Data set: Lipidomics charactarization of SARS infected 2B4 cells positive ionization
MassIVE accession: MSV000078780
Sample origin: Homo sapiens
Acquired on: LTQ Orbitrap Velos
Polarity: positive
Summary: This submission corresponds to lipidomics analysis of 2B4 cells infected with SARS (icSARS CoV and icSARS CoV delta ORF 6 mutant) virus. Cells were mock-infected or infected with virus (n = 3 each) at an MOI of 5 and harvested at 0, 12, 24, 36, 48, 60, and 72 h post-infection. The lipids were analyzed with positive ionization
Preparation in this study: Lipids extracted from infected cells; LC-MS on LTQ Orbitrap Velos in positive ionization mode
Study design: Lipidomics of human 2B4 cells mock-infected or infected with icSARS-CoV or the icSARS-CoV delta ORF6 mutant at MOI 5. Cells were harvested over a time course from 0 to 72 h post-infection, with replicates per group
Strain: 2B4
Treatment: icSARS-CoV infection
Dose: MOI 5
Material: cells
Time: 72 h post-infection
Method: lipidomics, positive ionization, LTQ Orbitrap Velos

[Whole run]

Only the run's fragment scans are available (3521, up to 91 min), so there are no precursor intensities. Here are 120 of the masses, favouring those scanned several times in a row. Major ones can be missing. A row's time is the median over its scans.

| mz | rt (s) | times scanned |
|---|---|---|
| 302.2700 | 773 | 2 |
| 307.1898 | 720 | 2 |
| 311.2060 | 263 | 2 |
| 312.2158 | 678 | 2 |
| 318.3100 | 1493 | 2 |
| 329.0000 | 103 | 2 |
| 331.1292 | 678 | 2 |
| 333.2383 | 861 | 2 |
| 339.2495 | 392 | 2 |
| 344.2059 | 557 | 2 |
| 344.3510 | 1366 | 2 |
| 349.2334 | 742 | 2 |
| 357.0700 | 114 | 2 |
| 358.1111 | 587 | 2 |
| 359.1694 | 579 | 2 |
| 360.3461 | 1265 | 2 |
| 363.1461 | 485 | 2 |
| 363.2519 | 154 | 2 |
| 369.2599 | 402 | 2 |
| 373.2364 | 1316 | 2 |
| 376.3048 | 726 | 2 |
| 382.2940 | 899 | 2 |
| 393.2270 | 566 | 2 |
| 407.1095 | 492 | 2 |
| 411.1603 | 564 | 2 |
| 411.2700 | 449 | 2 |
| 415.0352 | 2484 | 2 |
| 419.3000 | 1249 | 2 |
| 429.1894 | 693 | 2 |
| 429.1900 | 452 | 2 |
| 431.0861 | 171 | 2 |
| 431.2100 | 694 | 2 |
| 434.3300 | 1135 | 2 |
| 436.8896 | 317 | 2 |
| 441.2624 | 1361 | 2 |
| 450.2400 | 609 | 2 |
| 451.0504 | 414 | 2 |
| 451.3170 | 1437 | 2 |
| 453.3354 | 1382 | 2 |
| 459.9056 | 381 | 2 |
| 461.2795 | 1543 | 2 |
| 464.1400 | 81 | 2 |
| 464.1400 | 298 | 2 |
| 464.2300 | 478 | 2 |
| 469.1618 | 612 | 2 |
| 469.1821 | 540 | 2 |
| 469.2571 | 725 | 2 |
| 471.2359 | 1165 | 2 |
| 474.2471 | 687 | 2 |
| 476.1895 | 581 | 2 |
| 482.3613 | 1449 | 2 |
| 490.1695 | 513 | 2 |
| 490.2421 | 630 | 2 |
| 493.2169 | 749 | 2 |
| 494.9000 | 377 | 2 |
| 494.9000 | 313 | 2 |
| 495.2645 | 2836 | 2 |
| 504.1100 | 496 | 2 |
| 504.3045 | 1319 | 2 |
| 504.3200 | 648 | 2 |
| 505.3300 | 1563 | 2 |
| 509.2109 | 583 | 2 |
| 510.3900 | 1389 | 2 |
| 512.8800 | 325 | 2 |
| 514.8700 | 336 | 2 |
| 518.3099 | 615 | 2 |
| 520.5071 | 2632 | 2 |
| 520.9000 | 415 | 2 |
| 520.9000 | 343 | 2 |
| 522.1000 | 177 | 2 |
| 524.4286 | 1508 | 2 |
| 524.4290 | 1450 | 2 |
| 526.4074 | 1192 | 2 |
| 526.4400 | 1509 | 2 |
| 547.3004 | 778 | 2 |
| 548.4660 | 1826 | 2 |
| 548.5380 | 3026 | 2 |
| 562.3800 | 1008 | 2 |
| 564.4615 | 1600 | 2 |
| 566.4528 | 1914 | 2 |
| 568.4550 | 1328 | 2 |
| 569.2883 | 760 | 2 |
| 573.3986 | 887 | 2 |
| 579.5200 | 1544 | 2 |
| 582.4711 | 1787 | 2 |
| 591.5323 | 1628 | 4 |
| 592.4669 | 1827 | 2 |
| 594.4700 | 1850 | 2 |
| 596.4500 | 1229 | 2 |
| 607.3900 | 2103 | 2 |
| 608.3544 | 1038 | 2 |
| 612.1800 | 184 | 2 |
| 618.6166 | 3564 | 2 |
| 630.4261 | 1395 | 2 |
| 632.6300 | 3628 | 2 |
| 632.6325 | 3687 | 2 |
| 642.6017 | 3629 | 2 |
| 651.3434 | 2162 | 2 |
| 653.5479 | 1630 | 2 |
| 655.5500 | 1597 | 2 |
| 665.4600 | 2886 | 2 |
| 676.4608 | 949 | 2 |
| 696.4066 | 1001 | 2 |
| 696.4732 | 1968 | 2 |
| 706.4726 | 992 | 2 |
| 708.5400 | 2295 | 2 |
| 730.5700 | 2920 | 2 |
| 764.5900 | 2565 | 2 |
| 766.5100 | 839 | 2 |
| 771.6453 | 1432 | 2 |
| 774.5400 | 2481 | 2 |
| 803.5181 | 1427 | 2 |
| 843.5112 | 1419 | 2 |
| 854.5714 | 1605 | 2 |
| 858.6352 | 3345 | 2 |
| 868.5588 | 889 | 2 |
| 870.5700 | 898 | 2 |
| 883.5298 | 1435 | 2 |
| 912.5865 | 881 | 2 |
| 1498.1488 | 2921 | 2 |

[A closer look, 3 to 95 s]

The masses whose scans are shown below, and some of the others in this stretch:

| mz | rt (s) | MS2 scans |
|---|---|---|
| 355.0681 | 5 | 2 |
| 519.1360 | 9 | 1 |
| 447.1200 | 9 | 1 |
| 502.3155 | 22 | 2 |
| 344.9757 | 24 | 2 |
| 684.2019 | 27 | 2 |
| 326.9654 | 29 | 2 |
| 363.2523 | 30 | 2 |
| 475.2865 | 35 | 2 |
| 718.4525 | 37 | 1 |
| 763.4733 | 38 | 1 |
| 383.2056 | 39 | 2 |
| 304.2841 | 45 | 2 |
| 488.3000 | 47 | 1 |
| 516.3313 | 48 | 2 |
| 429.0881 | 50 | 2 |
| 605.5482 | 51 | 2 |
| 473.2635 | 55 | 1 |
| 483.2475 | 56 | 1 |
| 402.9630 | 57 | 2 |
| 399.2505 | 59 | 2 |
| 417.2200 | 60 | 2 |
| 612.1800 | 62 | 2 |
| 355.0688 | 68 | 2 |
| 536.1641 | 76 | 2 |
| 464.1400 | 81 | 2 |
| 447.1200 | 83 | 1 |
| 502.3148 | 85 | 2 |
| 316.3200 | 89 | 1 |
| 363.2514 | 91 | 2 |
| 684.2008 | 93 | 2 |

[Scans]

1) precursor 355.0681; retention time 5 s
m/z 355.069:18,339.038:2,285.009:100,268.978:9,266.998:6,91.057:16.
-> Likely siloxane background ion.

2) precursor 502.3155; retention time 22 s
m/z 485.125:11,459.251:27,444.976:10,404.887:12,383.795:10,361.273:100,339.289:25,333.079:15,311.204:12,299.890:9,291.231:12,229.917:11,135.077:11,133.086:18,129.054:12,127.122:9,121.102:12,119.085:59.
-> Best ion formula, uncertain: C29H44NO6+. This scan alone may not settle the call.
Peak assignments:
- 119.085 = C9H11+
- 121.102 = C9H13+
- 129.054 = C6H9O3+
- 291.231 = C19H31O2+
- 339.289 = C21H39O3+ loss of C8H5NO3
- 361.273 = C23H37O3+ loss of C6H7NO3

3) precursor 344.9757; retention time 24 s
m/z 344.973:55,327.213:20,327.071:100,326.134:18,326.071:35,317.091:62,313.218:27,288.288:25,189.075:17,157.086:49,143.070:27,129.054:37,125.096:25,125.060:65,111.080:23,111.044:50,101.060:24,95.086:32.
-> Fragments with one fitting formula: 143.070 C7H11O3+, 125.096 C8H13O+, 125.060 C7H9O2+, 111.044 C6H7O2+, 101.060 C5H9O2+, 95.086 C7H11+.

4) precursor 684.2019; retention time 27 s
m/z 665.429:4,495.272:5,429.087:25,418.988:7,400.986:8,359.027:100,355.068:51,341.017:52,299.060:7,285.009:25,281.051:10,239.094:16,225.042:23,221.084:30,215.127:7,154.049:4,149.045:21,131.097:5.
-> Likely siloxane background ion.

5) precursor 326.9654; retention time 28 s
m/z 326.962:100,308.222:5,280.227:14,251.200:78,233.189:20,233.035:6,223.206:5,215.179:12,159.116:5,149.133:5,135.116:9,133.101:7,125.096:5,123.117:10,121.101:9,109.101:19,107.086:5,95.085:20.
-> Fragments with one fitting formula: 125.096 C8H13O+, 123.117 C9H15+, 121.101 C9H13+, 109.101 C8H13+, 107.086 C8H11+, 95.085 C7H11+.

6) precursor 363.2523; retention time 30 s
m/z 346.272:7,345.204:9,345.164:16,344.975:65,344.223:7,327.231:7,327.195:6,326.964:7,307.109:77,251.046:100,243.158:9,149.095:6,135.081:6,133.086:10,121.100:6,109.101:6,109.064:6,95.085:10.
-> Best ion formula, uncertain: C22H35O4+. This scan alone may not settle the call.

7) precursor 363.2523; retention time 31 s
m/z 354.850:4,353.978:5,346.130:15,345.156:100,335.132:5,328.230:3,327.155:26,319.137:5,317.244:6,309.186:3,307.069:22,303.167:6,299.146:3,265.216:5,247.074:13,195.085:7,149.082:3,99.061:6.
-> Best ion formula, uncertain: C22H35O4+. This scan alone may not settle the call. Much of the strong signal is not assigned to this ion.

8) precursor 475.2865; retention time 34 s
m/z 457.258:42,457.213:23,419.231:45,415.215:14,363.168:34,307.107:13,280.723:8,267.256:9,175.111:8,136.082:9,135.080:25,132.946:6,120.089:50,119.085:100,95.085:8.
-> Fragments with one fitting formula: 119.085 C9H11+, 95.085 C7H11+.

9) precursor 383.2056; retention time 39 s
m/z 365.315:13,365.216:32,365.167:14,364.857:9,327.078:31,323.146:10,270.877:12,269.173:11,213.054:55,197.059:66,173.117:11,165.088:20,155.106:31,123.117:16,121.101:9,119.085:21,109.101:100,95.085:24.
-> Candidate ion formulas, none certain: C20H31O7+, score 0.24. Fragments with one fitting formula: 123.117 C9H15+, 121.101 C9H13+, 119.085 C9H11+, 109.101 C8H13+, 95.085 C7H11+.

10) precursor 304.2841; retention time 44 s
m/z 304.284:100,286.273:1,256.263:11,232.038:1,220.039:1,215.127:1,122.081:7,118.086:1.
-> [M+H]+ of C17H37NO3; a weak lead is N,N-bis(2-hydroxyethyl)tridecan-1-amine oxide, CCCCCCCCCCCCC[N+]([O-])(CCO)CCO or something close to it.
Peak assignments:
- 118.086 = C5H12NO2+ loss of C12H26O
- 122.081 = C4H12NO3+ loss of C13H26
- 256.263 = C16H34NO+ loss of CH4O2
- 286.273 = C17H36NO2+ loss of H2O
- 304.284 = C17H38NO3+ (precursor)
Candidates for C17H37NO3 [M+H]+, with the chance of each:
- N,N-bis(2-hydroxyethyl)tridecan-1-amine oxide, CCCCCCCCCCCCC[N+]([O-])(CCO)CCO (0.39)
- none of these (0.61)

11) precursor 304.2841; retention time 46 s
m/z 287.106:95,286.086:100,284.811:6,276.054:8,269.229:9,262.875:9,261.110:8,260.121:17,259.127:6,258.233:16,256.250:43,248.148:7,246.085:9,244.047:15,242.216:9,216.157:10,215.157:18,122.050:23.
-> Ion formula C17H38NO3+; adduct and structure open. This scan alone may not settle the call. Much of the strong signal is not assigned to this ion.

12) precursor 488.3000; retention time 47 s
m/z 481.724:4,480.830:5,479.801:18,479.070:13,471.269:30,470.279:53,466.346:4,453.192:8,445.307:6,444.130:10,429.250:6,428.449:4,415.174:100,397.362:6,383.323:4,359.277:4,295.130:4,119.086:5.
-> Best ion formula, uncertain: C28H42NO6+. This scan alone may not settle the call. Much of the strong signal is not assigned to this ion.

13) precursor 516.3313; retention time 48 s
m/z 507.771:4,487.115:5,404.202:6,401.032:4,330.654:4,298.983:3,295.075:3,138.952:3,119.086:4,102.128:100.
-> Candidate ion formulas, none certain: C30H46NO6+, score 0.23. Fragments with one fitting formula: 102.128 C6H16N+.

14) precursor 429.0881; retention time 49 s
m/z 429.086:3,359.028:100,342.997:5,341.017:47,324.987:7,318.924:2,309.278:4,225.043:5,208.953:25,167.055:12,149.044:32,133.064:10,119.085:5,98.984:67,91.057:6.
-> Likely siloxane background ion.

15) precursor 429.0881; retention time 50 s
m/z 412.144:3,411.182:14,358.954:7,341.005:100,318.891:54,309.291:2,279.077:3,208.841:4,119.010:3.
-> Likely siloxane background ion. This scan alone may not settle the call.

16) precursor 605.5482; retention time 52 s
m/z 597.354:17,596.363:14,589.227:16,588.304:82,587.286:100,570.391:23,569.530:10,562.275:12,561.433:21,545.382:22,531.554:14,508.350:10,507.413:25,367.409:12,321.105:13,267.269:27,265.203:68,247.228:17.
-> Ion formula C39H73O4+; adduct and structure open. This scan alone may not settle the call. Much of the strong signal is not assigned to this ion.

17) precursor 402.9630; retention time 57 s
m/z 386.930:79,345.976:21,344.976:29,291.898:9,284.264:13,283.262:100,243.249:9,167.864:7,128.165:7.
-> Likely inorganic or metal-containing ion. This scan alone may not settle the call.

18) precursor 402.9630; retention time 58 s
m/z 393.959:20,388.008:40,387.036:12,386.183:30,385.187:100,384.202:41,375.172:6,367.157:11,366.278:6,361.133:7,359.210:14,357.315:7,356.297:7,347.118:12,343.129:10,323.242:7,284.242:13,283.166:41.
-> Likely inorganic or metal-containing ion. This scan alone may not settle the call.

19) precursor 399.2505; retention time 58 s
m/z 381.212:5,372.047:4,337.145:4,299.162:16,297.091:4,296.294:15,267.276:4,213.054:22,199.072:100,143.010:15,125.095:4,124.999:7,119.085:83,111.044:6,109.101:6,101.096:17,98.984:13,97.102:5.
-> [M+H]+ of C18H39O7P; best candidate, uncertain: Tri(butoxyethyl)phosphate, CCCCOCCOP(=O)(OCCOCCCC)OCCOCCCC.
Peak assignments:
- 98.984 = H4O4P+
- 101.096 = C6H13O+
- 109.101 = C8H13+
- 111.044 = C6H7O2+
- 119.085 = C9H11+
- 124.999 = C2H6O4P+
- 143.010 = C2H8O5P+
- 199.072 = C6H16O5P+
- 299.162 = C12H28O6P+ loss of C6H12O
Candidates for C18H39O7P [M+H]+, with the chance of each:
- Tri(butoxyethyl)phosphate, CCCCOCCOP(=O)(OCCOCCCC)OCCOCCCC (0.61)
- tris[1-(2-methylpropoxy)ethyl] phosphate, CC(C)COC(C)OP(=O)(OC(C)OCC(C)C)OC(C)OCC(C)C (0.05)
- tris[2-(2-methylpropoxy)ethyl] phosphate, CC(C)COCCOP(=O)(OCCOCC(C)C)OCCOCC(C)C (0.03)
- none of these (0.31)

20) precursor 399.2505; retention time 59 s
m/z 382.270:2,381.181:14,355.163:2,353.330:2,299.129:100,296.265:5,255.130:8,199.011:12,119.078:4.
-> Ion formula C18H40O7P+; adduct and structure open. This scan alone may not settle the call. Much of the strong signal is not assigned to this ion.

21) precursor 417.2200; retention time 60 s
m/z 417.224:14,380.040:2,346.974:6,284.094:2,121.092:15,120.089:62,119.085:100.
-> Candidate ion formulas, none certain: C23H33N2O3S+, score 0.09. Fragments with one fitting formula: 119.085 C9H11+.

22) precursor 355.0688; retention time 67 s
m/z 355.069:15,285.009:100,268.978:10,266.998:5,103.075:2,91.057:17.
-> Likely siloxane background ion.

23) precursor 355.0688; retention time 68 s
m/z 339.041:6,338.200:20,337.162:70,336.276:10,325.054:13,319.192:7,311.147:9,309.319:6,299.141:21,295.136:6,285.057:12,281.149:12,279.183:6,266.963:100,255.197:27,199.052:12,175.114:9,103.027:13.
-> Likely siloxane background ion. This scan alone may not settle the call.

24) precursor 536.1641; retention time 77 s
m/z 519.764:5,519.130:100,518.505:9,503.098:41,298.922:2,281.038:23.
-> Likely siloxane background ion. This scan alone may not settle the call.

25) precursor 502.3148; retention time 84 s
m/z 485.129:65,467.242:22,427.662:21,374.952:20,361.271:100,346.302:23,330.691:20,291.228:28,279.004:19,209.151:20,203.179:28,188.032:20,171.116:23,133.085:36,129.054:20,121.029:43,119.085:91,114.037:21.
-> Best ion formula, uncertain: C29H44NO6+. This scan alone may not settle the call.
Peak assignments:
- 119.085 = C9H11+
- 121.029 = C7H5O2+
- 129.054 = C6H9O3+
- 171.116 = C13H15+
- 188.032 = C7H8O6+•
- 203.179 = C15H23+
- 361.271 = C23H37O3+ loss of C6H7NO3

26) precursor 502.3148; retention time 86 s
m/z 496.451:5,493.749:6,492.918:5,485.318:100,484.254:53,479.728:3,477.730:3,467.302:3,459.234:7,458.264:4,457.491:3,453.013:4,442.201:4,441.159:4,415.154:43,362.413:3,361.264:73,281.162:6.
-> Best ion formula, uncertain: C29H44NO6+. This scan alone may not settle the call.

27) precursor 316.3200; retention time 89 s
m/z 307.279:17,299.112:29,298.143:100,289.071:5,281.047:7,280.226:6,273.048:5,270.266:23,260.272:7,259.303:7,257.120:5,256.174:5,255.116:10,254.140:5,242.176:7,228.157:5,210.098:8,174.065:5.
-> Best ion formula, uncertain: C19H42NO2+. Much of the strong signal is not assigned to this ion.

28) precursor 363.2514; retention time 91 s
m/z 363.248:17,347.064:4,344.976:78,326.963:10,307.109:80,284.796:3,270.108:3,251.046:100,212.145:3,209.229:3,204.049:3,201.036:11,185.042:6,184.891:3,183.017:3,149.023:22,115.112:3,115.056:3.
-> Best ion formula, uncertain: C22H35O4+. Much of the strong signal is not assigned to this ion.

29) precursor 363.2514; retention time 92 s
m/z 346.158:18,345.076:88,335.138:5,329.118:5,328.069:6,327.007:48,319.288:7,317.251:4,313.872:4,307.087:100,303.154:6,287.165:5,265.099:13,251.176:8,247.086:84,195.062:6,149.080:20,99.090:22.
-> Best ion formula, uncertain: C22H35O4+. This scan alone may not settle the call. Much of the strong signal is not assigned to this ion.

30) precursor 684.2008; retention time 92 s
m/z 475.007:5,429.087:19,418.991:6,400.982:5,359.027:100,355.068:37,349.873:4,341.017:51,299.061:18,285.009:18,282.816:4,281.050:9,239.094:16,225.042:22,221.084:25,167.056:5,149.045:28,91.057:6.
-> Likely siloxane background ion.

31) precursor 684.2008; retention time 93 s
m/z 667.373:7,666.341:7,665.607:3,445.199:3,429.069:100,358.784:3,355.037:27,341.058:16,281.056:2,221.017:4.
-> Likely siloxane background ion. This scan alone may not settle the call.

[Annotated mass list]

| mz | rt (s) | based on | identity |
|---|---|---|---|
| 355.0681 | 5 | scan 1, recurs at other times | probably a siloxane background ion (perhaps background, or a peak's tail) |
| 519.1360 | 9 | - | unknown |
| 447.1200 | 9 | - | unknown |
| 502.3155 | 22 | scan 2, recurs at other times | tentatively C29H44NO6+ (perhaps background, or a peak's tail) |
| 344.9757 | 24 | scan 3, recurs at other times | unknown (perhaps background, or a peak's tail) |
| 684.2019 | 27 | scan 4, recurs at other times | probably a siloxane background ion (perhaps background, or a peak's tail) |
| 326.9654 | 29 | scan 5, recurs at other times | unknown (perhaps background, or a peak's tail) |
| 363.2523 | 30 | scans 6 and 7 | tentatively C22H35O4+ |
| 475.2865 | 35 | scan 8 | unknown |
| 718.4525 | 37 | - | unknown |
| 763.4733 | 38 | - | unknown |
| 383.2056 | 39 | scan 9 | unknown |
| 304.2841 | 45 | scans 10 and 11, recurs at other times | tentatively N,N-bis(2-hydroxyethyl)tridecan-1-amine oxide or an isomer, C17H37NO3 [M+H]+, usually a lab contaminant (perhaps background, or a peak's tail) |
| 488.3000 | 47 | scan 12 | tentatively C28H42NO6+ (the spectrum may be mixed) |
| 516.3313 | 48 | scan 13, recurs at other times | unknown (perhaps background, or a peak's tail) |
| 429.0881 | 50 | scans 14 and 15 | probably a siloxane background ion |
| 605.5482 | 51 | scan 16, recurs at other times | probably C39H73O4+ (the spectrum may be mixed) (perhaps background, or a peak's tail) |
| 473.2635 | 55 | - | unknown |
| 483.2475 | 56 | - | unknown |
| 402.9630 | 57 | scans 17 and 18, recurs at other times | probably an inorganic or metal-containing ion (perhaps background, or a peak's tail) |
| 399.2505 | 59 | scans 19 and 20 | tentatively Tri(butoxyethyl)phosphate, C18H39O7P [M+H]+, usually a lab contaminant |
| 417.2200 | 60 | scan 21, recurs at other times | unknown (perhaps background, or a peak's tail) |
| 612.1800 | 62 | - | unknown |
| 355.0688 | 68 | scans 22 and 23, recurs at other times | probably a siloxane background ion (perhaps background, or a peak's tail) |
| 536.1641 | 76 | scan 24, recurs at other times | probably a siloxane background ion (perhaps background, or a peak's tail) |
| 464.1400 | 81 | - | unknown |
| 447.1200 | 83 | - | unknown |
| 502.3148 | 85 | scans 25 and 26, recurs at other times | tentatively C29H44NO6+ (perhaps background, or a peak's tail) |
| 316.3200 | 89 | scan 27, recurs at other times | tentatively C19H42NO2+ (the spectrum may be mixed) (perhaps background, or a peak's tail) |
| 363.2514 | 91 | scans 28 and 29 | tentatively C22H35O4+ (the spectrum may be mixed) |
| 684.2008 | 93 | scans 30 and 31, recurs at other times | probably a siloxane background ion (perhaps background, or a peak's tail) |